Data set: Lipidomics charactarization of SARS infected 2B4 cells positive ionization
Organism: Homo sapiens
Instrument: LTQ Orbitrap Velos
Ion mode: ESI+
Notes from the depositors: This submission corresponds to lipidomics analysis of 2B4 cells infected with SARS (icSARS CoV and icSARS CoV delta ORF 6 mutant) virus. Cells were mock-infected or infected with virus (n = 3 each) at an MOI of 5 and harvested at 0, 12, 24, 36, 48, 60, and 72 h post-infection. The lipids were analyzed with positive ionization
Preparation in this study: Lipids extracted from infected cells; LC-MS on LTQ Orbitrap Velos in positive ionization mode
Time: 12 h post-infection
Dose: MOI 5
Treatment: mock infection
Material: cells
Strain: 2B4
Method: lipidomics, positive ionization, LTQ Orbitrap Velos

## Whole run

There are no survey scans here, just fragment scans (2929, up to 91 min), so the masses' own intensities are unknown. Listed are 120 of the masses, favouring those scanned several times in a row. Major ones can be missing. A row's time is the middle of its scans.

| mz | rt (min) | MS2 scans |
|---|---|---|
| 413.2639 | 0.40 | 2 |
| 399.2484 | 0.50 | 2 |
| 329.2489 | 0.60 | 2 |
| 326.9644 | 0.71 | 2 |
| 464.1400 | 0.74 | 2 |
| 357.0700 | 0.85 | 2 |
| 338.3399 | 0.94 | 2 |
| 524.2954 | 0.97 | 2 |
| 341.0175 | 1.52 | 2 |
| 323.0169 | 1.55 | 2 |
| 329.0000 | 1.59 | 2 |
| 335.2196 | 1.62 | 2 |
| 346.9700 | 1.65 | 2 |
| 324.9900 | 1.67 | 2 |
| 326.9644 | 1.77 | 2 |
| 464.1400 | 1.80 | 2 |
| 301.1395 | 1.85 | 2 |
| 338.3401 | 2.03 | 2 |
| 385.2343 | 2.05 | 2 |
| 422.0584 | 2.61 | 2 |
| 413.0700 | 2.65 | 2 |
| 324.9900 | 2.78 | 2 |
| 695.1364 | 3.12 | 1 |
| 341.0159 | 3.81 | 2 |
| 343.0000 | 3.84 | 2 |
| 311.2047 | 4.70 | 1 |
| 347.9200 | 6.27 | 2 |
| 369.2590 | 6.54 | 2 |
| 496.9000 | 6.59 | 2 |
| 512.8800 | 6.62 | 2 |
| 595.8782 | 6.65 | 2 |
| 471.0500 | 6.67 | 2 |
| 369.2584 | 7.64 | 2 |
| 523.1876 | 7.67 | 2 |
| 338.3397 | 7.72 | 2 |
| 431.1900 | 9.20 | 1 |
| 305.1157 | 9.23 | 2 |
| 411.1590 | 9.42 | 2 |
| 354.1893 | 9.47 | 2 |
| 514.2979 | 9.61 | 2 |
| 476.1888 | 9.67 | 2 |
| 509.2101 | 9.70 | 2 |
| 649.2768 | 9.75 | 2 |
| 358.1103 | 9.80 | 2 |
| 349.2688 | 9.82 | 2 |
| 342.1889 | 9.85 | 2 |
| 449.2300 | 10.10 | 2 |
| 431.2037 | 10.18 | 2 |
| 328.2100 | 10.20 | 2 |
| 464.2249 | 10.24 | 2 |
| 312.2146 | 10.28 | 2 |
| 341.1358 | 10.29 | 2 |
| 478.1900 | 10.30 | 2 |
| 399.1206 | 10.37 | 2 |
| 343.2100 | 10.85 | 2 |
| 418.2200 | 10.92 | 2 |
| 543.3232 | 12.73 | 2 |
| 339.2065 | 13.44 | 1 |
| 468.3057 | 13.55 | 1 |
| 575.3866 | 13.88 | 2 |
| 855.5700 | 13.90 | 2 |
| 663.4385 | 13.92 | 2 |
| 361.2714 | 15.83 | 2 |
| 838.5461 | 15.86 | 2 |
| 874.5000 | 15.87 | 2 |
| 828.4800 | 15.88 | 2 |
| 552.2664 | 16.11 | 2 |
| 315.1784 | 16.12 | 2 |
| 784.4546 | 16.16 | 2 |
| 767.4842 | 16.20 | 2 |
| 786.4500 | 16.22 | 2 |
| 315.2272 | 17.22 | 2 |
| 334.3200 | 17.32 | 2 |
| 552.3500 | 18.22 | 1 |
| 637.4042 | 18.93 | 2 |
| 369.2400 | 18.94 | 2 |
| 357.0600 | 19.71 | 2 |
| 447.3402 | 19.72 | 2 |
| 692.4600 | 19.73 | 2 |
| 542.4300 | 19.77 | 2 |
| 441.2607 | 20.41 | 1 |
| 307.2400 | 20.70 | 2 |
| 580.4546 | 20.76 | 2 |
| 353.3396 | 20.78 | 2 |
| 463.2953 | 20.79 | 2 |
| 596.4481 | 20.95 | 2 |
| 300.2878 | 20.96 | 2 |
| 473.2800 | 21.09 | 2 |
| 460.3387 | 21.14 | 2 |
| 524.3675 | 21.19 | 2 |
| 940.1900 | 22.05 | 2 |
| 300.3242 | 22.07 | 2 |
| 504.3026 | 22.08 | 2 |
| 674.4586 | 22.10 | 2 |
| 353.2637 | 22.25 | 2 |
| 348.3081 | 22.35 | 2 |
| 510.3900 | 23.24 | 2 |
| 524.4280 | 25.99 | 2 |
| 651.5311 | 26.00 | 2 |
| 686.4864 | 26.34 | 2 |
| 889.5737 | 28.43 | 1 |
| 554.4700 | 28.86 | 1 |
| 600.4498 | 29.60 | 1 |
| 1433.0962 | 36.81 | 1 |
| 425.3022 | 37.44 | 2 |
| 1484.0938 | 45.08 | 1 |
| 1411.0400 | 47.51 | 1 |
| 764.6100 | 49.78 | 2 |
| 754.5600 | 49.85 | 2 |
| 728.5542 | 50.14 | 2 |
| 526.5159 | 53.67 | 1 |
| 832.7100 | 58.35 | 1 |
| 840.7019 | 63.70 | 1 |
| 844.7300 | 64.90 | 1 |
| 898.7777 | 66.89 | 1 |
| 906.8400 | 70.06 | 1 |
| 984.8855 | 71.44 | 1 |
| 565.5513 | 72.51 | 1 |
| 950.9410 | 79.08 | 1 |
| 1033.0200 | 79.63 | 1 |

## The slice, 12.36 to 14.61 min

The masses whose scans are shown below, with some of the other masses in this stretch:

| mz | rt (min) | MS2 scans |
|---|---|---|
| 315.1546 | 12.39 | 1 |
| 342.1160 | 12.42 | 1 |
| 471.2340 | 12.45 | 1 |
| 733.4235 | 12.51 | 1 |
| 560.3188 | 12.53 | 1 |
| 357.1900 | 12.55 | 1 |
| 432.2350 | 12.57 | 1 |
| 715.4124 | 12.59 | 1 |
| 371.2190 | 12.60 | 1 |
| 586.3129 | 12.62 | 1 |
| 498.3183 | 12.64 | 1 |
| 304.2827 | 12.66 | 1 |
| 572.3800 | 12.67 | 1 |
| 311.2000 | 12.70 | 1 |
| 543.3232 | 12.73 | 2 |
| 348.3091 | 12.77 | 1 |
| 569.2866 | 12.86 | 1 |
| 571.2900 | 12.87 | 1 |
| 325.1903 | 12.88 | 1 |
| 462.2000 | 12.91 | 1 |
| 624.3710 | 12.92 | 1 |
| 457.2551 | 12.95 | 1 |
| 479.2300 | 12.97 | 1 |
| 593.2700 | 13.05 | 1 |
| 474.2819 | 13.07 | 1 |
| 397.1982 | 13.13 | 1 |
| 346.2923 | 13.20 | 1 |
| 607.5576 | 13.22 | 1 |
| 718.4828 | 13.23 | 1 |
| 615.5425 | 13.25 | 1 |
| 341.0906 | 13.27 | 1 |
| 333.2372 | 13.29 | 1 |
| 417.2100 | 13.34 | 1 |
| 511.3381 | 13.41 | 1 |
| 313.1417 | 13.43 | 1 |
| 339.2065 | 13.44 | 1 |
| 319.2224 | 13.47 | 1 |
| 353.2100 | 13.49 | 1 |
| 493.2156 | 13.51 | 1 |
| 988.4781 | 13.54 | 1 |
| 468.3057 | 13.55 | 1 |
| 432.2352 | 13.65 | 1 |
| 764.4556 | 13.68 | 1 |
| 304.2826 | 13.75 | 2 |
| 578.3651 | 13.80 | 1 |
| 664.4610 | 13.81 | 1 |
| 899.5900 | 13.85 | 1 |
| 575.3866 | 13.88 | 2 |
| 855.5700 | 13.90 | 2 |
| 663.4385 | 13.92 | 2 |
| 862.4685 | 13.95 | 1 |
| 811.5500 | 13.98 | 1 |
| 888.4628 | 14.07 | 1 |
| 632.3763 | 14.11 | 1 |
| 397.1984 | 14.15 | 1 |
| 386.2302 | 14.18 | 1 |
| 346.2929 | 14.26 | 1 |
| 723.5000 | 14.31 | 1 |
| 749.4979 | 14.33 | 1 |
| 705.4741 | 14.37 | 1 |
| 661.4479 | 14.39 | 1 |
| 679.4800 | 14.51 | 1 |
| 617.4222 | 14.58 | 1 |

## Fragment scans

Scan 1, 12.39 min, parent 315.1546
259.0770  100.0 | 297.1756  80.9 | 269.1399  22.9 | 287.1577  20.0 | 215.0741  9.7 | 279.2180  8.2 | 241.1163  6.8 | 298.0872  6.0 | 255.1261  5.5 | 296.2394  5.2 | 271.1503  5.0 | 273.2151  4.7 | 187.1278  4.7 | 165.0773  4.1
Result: Tentative composition C17H24NaO4+. This ion alone may not settle the call. Some main peaks are unassigned, so the spectrum may be mixed.

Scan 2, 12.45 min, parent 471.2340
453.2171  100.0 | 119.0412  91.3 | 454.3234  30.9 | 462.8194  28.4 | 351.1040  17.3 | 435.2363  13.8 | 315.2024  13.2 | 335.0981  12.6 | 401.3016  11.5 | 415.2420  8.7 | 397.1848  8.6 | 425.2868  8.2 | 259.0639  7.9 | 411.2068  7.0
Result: Tentative composition C27H35O7+. A better scan would help confirm this. Some main peaks are unassigned, so the spectrum may be mixed.

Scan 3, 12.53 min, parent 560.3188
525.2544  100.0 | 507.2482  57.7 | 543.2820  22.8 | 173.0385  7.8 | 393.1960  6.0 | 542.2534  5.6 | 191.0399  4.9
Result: Tentative composition C31H46NO8+. A better scan would help confirm this. Some main peaks are unassigned, so the spectrum may be mixed.

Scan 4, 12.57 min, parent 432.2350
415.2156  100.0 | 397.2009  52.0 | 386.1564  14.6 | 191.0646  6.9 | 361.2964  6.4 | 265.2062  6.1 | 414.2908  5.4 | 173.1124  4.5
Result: Tentative composition C24H34NO6+. A better scan would help confirm this.

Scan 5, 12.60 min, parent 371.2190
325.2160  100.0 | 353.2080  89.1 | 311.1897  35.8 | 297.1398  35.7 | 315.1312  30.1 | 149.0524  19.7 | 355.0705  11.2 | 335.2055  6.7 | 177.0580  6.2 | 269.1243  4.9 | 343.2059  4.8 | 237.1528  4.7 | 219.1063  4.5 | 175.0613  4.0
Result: Tentative composition C23H31O4+. A better scan would help confirm this.
Peak assignments: m/z 325.2160 C22H29O2+ | m/z 353.2080 C23H29O3+

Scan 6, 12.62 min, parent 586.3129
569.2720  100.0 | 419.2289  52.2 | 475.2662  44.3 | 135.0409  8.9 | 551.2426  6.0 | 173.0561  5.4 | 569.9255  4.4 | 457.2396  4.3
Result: Composition C36H44NO6+; not identified further. A better scan would help confirm this.

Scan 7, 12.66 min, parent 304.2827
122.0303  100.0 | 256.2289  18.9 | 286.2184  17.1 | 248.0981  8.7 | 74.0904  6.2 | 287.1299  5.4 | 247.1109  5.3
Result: Tentative composition C17H38NO3+. A better scan would help confirm this. Some main peaks are unassigned, so the spectrum may be mixed.

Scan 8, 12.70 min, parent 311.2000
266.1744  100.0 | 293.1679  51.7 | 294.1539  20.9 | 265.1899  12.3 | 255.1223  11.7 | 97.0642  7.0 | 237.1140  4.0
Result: Tentative composition C21H27O2+. A better scan would help confirm this. Some main peaks are unassigned, so the spectrum may be mixed.

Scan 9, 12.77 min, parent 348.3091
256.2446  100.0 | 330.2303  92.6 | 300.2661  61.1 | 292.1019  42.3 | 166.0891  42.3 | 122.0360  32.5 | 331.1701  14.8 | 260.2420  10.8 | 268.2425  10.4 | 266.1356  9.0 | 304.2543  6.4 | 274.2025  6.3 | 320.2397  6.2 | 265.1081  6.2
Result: Composition C19H42NO4+; not identified further. A better scan would help confirm this.

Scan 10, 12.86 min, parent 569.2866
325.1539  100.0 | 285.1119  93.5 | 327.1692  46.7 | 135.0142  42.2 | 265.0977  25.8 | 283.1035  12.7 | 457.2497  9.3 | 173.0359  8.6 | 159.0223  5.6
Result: C36H41O6+; most likely C36H40O6 as [M+H]+. No structure assigned. Class: Benzene and substituted derivatives. A better scan would help confirm this.
Candidates for C36H40O6 [M+H]+, with the chance of each: CC1(C)c2ccc(cc2)OCC(O)COc2ccc(cc2)C(C)(C)c2ccc(cc2)OCC(O)COc2ccc1cc2 (22%) | CC(C)(c1ccc(O)cc1)c1ccc(OCC(O)COc2ccc(C(C)(C)c3ccc(OCC4CO4)cc3)cc2)cc1 (18%) | other (60%)
Peak assignments: m/z 265.0977 C21H13+ | m/z 285.1119 C17H17O4+ | m/z 325.1539 C24H21O+ | m/z 327.1692 C24H23O+ | m/z 457.2497 C34H33O+

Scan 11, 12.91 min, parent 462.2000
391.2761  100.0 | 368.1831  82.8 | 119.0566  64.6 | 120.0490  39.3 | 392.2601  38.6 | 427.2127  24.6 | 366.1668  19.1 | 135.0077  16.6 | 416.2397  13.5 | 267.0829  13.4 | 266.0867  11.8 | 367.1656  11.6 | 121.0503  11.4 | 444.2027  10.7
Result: Tentative composition C26H28N3O5+. A better scan would help confirm this.

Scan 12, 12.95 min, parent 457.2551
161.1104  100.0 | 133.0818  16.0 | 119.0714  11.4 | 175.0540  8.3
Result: Tentative composition C27H37O6+. A better scan would help confirm this. Some main peaks are unassigned, so the spectrum may be mixed.

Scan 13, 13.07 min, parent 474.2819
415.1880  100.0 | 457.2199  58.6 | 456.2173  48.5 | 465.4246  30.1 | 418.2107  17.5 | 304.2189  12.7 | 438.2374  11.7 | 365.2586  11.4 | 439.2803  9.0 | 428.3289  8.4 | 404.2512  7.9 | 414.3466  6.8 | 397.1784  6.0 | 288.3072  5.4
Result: Tentative composition C27H40NO6+. A better scan would help confirm this. Some main peaks are unassigned, so the spectrum may be mixed.

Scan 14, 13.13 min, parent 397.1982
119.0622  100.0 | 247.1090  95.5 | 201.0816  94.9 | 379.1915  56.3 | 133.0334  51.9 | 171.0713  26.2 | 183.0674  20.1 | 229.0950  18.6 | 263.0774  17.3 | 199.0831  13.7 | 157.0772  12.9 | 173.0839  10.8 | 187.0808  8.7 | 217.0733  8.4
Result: Tentative composition C24H29O5+. A better scan would help confirm this. Some main peaks are unassigned, so the spectrum may be mixed.

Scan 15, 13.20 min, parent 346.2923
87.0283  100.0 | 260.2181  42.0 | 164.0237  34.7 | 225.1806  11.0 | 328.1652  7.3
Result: Composition C19H40NO4+; not identified further. A better scan would help confirm this. Some main peaks are unassigned, so the spectrum may be mixed.

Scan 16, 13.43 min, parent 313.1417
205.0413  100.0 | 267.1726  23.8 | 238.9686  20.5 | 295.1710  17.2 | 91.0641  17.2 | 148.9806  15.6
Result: Composition C19H21O4+; not identified further. A better scan would help confirm this. Some main peaks are unassigned, so the spectrum may be mixed.

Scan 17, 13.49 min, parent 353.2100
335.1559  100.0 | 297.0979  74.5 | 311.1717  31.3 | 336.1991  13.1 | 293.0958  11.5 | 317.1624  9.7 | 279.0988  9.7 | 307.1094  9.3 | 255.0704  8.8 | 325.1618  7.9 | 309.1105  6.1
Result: Tentative composition C23H29O3+. A better scan would help confirm this. Some main peaks are unassigned, so the spectrum may be mixed.

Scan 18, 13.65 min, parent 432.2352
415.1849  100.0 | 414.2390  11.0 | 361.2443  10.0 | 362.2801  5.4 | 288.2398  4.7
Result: Tentative composition C24H34NO6+. A better scan would help confirm this. Some main peaks are unassigned, so the spectrum may be mixed.

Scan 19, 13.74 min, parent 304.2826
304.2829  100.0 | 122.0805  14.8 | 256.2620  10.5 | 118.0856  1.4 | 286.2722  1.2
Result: [M+H]+ of C17H37NO3; a weak lead is N,N-bis(2-hydroxyethyl)tridecan-1-amine oxide, CCCCCCCCCCCCC[N+]([O-])(CCO)CCO or something close to it. Class: Organonitrogen compounds.
Candidates for C17H37NO3 [M+H]+, with the chance of each: N,N-bis(2-hydroxyethyl)tridecan-1-amine oxide, CCCCCCCCCCCCC[N+]([O-])(CCO)CCO (39%) | other (61%)
Peak assignments: m/z 118.0856 C5H12NO2+ | m/z 122.0805 C4H12NO3+ | m/z 256.2620 C16H34NO+ | m/z 286.2722 C17H36NO2+ | m/z 304.2829 C17H38NO3+ (precursor)

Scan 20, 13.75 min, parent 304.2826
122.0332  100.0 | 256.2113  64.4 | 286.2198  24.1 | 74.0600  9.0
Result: Tentative composition C17H38NO3+. A better scan would help confirm this. Some main peaks are unassigned, so the spectrum may be mixed.

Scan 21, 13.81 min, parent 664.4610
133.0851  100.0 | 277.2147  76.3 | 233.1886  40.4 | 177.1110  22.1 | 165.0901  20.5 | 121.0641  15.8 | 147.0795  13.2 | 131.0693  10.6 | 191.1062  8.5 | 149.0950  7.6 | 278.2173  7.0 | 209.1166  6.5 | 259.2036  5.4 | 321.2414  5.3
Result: C34H66NO11+; most likely C34H62O11 as [M+NH4]+. No structure assigned. Class: Benzene and substituted derivatives.
Candidates for C34H62O11 [M+NH4]+, with the chance of each: Oxtoxynol-10, CC(C)(C)CC(C)(C)c1ccc(OCCOCCOCCOCCOCCOCCOCCOCCOCCOCCO)cc1 (47%) | CCCCCCCCc1ccc(OCCOCCOCCOCCOCCOCCOCCOCCOCCOCCO)cc1 (9%) | CCCCCC(C)(C)c1ccc(OCCOCCOCCOCCOCCOCCOCCOCCOCCOCCO)cc1 (3%) | other (41%)
Peak assignments: m/z 121.0641 C8H9O+ | m/z 131.0693 C6H11O3+ | m/z 133.0851 C6H13O3+ | m/z 147.0795 C10H11O+ | m/z 149.0950 C10H13O+ | m/z 165.0901 C10H13O2+ | m/z 177.1110 C8H17O4+ | m/z 191.1062 C12H15O2+ | m/z 209.1166 C12H17O3+ | m/z 233.1886 C16H25O+ | m/z 259.2036 C18H27O+ | m/z 277.2147 C18H29O2+ | m/z 321.2414 C20H33O3+

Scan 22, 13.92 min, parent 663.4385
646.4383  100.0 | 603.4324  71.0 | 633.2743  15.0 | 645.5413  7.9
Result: Ranked ion formulas (unconfirmed): C45H59O4+, score 0.12.

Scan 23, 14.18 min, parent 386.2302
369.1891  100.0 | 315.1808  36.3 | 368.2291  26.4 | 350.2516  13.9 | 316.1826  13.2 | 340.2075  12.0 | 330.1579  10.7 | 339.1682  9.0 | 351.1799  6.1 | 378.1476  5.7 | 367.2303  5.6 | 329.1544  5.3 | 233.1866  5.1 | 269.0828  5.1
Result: Tentative composition C23H32NO4+. A better scan would help confirm this. Some main peaks are unassigned, so the spectrum may be mixed.

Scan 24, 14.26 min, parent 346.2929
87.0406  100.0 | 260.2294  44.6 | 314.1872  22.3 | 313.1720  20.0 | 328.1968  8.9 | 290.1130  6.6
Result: Tentative composition C19H40NO4+. A better scan would help confirm this. Some main peaks are unassigned, so the spectrum may be mixed.

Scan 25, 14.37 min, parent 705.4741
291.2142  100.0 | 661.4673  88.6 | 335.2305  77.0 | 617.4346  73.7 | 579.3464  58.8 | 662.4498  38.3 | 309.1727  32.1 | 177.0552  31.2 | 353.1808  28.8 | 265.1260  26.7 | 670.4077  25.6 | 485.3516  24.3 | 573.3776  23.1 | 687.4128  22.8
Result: Tentative composition C37H69O12+. A better scan would help confirm this.

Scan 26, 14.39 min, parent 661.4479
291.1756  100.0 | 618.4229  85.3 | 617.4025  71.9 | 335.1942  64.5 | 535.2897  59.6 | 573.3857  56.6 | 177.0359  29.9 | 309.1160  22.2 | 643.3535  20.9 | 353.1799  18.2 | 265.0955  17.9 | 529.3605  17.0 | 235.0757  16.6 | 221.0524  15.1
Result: Tentative composition C35H65O11+. A better scan would help confirm this. Some main peaks are unassigned, so the spectrum may be mixed.

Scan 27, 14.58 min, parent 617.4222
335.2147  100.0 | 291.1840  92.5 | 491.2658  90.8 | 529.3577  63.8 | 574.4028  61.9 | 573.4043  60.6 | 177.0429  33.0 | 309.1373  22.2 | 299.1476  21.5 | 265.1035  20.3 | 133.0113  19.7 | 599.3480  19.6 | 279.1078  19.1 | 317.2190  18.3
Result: Composition C33H61O10+; not identified further. A better scan would help confirm this. Some main peaks are unassigned, so the spectrum may be mixed.

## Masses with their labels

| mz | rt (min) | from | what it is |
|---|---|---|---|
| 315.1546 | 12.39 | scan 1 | tentatively C17H24NaO4+ (the spectrum may be mixed) |
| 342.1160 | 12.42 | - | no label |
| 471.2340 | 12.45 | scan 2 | tentatively C27H35O7+ (the spectrum may be mixed) |
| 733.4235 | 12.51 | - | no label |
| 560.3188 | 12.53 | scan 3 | tentatively C31H46NO8+ (the spectrum may be mixed) |
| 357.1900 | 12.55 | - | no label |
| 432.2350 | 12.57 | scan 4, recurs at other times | tentatively C24H34NO6+ (perhaps background, or a peak's tail) |
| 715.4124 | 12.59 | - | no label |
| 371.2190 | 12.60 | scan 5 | tentatively C23H31O4+ |
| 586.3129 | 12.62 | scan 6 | probably C36H44NO6+ |
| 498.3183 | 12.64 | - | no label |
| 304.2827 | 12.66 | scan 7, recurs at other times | tentatively C17H38NO3+ (the spectrum may be mixed) (perhaps background, or a peak's tail) |
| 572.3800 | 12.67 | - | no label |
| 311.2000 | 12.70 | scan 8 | tentatively C21H27O2+ (the spectrum may be mixed) |
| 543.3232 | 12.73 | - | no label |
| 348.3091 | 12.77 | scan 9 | probably C19H42NO4+ |
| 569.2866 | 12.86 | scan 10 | probably C36H40O6 [M+H]+ |
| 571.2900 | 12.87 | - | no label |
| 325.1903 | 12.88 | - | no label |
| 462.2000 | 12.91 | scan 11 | tentatively C26H28N3O5+ |
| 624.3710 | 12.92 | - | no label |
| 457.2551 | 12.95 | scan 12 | tentatively C27H37O6+ (the spectrum may be mixed) |
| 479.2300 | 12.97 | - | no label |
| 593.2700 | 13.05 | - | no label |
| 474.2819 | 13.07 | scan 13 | tentatively C27H40NO6+ (the spectrum may be mixed) |
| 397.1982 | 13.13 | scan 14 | tentatively C24H29O5+ (the spectrum may be mixed) |
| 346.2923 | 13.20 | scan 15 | probably C19H40NO4+ (the spectrum may be mixed) |
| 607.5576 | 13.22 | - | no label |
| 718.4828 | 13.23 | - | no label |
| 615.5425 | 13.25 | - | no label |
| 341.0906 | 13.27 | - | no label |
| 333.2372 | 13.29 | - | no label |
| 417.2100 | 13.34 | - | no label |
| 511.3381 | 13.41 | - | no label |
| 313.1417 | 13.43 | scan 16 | probably C19H21O4+ (the spectrum may be mixed) |
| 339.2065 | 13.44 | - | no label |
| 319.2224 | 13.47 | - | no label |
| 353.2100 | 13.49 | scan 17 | tentatively C23H29O3+ (the spectrum may be mixed) |
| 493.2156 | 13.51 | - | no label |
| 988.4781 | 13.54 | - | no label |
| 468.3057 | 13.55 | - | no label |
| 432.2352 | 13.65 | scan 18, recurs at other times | tentatively C24H34NO6+ (the spectrum may be mixed) (perhaps background, or a peak's tail) |
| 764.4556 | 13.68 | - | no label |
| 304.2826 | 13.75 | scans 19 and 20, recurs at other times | tentatively N,N-bis(2-hydroxyethyl)tridecan-1-amine oxide or an isomer, C17H37NO3 [M+H]+, usually a lab contaminant (perhaps background, or a peak's tail) |
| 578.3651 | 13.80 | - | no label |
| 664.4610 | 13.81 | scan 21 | probably C34H62O11 [M+NH4]+ |
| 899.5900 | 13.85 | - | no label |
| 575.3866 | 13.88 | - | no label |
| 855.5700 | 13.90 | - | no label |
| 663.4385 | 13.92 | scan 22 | no label |
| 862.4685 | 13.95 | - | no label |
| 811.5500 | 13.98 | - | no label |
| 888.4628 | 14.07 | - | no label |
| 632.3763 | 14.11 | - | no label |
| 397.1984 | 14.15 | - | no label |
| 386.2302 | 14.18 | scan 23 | tentatively C23H32NO4+ (the spectrum may be mixed) |
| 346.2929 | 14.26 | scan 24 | tentatively C19H40NO4+ (the spectrum may be mixed) |
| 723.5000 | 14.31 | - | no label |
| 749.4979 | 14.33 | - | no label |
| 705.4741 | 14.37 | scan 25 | tentatively C37H69O12+ |
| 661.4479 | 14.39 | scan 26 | tentatively C35H65O11+ (the spectrum may be mixed) |
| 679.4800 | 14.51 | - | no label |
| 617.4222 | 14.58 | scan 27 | probably C33H61O10+ (the spectrum may be mixed) |